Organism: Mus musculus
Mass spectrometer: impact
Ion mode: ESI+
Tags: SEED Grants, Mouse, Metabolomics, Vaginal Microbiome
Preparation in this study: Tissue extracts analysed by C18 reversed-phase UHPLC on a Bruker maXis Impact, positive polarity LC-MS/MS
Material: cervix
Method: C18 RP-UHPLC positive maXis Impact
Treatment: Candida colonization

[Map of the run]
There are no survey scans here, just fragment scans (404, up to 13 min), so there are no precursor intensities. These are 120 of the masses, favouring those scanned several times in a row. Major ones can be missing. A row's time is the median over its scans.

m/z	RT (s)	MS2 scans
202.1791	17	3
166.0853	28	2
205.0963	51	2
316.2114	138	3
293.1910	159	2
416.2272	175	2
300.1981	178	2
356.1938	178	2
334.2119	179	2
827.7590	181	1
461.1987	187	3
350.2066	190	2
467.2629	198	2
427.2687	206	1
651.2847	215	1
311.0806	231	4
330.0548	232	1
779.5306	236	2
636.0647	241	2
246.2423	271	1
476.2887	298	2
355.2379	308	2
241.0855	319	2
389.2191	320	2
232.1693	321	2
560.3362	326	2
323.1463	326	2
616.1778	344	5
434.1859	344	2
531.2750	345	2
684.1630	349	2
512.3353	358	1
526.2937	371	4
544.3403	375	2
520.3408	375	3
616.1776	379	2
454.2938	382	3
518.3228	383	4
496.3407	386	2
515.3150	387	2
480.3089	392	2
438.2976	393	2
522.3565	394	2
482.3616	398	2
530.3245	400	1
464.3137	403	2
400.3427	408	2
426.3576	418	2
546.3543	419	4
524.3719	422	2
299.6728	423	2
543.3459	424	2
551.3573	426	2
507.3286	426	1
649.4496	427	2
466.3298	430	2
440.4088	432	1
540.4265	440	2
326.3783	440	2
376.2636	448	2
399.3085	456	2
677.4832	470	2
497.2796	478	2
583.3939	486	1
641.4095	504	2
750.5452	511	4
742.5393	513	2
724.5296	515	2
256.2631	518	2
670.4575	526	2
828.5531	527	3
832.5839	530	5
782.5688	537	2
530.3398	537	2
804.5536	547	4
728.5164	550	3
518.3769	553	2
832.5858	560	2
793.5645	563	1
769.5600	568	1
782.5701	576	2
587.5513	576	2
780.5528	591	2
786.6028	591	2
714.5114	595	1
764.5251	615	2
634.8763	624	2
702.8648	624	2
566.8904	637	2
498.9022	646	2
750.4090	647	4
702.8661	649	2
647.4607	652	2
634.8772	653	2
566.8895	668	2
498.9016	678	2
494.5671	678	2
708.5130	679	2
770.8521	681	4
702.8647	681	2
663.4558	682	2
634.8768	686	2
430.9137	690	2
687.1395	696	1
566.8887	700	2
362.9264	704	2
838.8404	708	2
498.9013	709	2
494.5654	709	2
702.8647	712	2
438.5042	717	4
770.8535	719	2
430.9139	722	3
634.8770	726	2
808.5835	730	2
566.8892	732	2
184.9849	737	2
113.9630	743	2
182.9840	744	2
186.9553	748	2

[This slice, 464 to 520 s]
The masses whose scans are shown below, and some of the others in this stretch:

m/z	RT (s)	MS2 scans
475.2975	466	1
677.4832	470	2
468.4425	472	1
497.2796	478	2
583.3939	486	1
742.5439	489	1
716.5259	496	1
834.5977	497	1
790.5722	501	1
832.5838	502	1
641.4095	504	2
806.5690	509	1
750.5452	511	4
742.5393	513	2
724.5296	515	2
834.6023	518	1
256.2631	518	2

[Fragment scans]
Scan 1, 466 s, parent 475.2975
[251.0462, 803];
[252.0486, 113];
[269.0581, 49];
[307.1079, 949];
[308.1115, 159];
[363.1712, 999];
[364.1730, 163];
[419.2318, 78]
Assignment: Likely formula C28H43O4P ([M+H]+, ion C28H44O4P+).
Fragment ions: 419.2318: C24H36O4P+ | 363.1712: C20H28O4P+ | 307.1079: C16H20O4P+ | 251.0462: C12H12O4P+

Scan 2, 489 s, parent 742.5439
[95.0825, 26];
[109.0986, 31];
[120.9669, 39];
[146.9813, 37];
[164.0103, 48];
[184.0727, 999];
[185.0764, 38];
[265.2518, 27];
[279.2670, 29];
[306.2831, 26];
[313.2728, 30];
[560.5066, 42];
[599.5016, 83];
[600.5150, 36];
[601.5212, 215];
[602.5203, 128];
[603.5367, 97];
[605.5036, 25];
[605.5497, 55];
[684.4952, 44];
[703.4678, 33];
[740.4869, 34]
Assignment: Ion formula C41H77NO8P+; adduct and structure open.
Fragment ions: 684.4952: C38H71NO7P+ | 605.5497: C39H73O4+ | 603.5367: C39H71O4+ | 599.5016: C39H67O4+ | 184.0727: C5H15NO4P+ | 164.0103: C4H7NO4P+

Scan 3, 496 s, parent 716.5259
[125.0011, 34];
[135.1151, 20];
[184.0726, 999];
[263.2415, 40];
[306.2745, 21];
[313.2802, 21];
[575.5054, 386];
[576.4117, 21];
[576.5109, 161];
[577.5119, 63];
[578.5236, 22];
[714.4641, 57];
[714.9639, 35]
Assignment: Ion formula C39H75NO8P+; adduct and structure open. Likely class: Glycerophospholipids.
Fragment ions: 575.5054: C37H67O4+ | 184.0726: C5H15NO4P+

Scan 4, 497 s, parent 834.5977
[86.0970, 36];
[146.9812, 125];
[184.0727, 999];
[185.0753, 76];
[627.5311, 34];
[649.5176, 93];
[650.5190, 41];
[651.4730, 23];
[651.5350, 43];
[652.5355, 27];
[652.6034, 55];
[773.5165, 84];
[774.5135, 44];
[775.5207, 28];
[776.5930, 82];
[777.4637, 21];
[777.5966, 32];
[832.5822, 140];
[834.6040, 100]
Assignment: Lipid PC 40:6 (C48H84NO8P, [M+H]+); chains and positions are not fixed.
Fragment ions: 834.6040: precursor | 776.5930: C46H83NO6P+ | 652.6034: C44H78NO2+ | 651.5350: C43H71O4+ | 184.0727: C5H15NO4P+

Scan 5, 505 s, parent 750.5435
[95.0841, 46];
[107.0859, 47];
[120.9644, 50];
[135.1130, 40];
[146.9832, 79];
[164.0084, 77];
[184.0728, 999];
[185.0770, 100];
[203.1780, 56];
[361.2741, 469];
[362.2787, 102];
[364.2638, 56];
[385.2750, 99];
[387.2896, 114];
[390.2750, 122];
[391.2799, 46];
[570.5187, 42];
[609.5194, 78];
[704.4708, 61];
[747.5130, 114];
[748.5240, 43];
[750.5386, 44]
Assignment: Ion formula C43H77NO7P+; adduct and structure open. Likely class: Glycerophospholipids.
Fragment ions: 750.5386: precursor | 390.2750: C20H41NO4P+ | 387.2896: C25H39O3+ | 364.2638: C25H34NO+ | 361.2741: C23H37O3+ | 203.1780: C15H23+ | 184.0728: C5H15NO4P+ | 146.9832: C4H4O4P+ | 107.0859: C8H11+

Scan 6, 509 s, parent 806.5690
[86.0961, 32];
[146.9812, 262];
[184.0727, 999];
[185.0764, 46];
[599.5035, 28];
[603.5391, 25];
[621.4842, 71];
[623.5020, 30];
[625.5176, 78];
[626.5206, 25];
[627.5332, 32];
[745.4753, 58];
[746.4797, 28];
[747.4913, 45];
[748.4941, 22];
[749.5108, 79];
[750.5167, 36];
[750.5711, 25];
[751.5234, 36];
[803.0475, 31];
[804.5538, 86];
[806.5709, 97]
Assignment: Likely formula C46H80NO8P ([M+H]+, ion C46H81NO8P+).
Fragment ions: 806.5709: precursor | 749.5108: C43H74O8P+ | 747.4913: C43H72O8P+ | 184.0727: C5H15NO4P+

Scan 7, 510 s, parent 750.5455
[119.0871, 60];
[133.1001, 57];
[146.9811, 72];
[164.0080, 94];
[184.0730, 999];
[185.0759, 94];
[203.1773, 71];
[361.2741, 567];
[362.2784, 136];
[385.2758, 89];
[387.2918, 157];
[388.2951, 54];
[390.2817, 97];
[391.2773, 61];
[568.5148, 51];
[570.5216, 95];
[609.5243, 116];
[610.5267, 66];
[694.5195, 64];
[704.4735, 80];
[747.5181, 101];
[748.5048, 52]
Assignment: Ion formula C43H77NO7P+; adduct and structure open. Likely class: Glycerophospholipids.
Fragment ions: 694.5195: C40H73NO6P+ | 610.5267: C37H73NO3P+ | 609.5243: C41H69O3+ | 570.5216: C38H68NO2+ | 387.2918: C28H37N+• | 361.2741: C23H37O3+ | 184.0730: C5H15NO4P+ | 133.1001: C10H13+

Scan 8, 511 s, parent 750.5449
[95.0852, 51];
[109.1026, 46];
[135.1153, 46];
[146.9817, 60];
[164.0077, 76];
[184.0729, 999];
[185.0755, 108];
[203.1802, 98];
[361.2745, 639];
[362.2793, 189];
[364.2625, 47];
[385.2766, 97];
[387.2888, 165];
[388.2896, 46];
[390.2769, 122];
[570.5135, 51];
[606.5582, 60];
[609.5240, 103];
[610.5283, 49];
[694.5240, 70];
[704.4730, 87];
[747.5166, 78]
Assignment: Ion formula C43H77NO7P+; adduct and structure open. Likely class: Glycerophospholipids.
Fragment ions: 609.5240: C41H69O3+ | 606.5582: C42H72NO+ | 387.2888: C25H39O3+ | 364.2625: C25H34NO+ | 361.2745: C23H37O3+ | 184.0729: C5H15NO4P+ | 95.0852: C7H11+

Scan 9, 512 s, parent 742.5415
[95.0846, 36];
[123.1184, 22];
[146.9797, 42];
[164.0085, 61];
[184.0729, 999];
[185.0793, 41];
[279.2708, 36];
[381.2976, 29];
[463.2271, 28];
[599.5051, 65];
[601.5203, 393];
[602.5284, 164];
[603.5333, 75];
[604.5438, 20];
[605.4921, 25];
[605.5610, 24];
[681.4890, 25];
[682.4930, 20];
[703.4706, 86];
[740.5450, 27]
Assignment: Ion formula C41H77NO8P+; adduct and structure open.
Fragment ions: 602.5284: C35H73NO4P+ | 601.5203: C39H69O4+ | 599.5051: C39H67O4+ | 185.0793: C9H13O4+ | 184.0729: C5H15NO4P+

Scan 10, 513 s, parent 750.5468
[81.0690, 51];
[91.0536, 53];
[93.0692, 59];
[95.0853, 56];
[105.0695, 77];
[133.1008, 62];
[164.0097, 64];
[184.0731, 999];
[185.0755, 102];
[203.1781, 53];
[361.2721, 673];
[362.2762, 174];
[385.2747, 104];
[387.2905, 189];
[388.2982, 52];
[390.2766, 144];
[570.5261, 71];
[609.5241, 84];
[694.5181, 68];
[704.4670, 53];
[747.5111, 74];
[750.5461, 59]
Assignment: Ion formula C43H77NO7P+; adduct and structure open.
Fragment ions: 750.5461: precursor | 694.5181: C40H73NO6P+ | 609.5241: C41H69O3+ | 361.2721: C23H37O3+ | 203.1781: C15H23+ | 184.0731: C5H15NO4P+ | 164.0097: C4H7NO4P+ | 133.1008: C10H13+ | 105.0695: C8H9+ | 95.0853: C7H11+ | 93.0692: C7H9+ | 91.0536: C7H7+ | 81.0690: C6H9+

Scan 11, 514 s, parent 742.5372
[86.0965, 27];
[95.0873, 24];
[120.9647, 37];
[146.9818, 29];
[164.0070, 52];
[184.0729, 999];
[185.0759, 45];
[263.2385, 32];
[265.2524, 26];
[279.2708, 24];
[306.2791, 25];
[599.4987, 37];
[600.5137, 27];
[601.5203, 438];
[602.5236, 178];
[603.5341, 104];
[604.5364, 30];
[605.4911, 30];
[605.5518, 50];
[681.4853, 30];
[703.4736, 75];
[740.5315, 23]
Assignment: Ion formula C41H77NO8P+; adduct and structure open. Likely class: Glycerophospholipids.
Fragment ions: 605.5518: C39H73O4+ | 603.5341: C39H71O4+ | 601.5203: C39H69O4+ | 184.0729: C5H15NO4P+

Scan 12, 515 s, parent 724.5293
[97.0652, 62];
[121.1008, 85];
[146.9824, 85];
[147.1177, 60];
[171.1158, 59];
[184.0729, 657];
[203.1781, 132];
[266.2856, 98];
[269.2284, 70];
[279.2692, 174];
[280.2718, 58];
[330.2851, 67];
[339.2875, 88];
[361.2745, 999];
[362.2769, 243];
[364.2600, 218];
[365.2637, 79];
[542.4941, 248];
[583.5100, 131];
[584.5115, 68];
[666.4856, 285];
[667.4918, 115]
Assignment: Ion formula C41H75NO7P+; adduct and structure open. Likely class: Glycerophospholipids.
Fragment ions: 666.4856: C38H69NO6P+ | 584.5115: C35H71NO3P+ | 583.5100: C39H67O3+ | 542.4941: C36H64NO2+ | 361.2745: C23H37O3+ | 339.2875: C21H39O3+ | 279.2692: C19H35O+ | 203.1781: C15H23+ | 184.0729: C5H15NO4P+ | 171.1158: C13H15+ | 121.1008: C9H13+ | 97.0652: C6H9O+

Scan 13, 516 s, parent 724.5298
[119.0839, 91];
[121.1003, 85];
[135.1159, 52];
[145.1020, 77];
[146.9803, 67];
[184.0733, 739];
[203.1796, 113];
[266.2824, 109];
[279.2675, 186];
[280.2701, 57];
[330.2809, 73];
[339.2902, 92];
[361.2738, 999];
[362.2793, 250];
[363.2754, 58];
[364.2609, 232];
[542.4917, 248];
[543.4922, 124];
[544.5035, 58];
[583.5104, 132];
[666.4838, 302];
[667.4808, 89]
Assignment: Ion formula C41H75NO7P+; adduct and structure open.
Fragment ions: 666.4838: C38H69NO6P+ | 583.5104: C39H67O3+ | 543.4922: C40H63+ | 542.4917: C36H64NO2+ | 361.2738: C23H37O3+ | 339.2902: C21H39O3+ | 279.2675: C19H35O+ | 266.2824: C18H36N+ | 203.1796: C15H23+ | 184.0733: C5H15NO4P+ | 135.1159: C10H15+ | 121.1003: C9H13+

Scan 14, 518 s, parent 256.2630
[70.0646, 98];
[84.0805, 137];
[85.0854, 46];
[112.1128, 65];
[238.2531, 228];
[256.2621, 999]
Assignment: Likely formula C16H33NO ([M+H]+, ion C16H34NO+).
Fragment ions: 256.2621: precursor | 238.2531: C16H32N+ | 112.1128: C7H14N+ | 84.0805: C5H10N+ | 70.0646: C4H8N+

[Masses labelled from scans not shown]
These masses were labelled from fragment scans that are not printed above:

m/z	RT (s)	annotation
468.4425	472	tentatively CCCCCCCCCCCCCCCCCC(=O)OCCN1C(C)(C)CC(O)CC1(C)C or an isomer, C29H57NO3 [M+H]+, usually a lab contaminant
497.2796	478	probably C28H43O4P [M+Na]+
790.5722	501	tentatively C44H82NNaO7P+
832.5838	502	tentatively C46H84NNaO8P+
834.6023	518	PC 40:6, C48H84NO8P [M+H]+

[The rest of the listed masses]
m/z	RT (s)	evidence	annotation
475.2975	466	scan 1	probably C28H43O4P [M+H]+
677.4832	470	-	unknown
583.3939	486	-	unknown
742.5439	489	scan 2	C41H77NO8P+
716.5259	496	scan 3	C39H75NO8P+
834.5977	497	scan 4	PC 40:6, C48H84NO8P [M+H]+
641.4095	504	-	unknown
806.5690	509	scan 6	probably C46H80NO8P [M+H]+
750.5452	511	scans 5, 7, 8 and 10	C43H77NO7P+
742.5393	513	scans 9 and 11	C41H77NO8P+
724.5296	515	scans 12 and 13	C41H75NO7P+
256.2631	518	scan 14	probably C16H33NO [M+H]+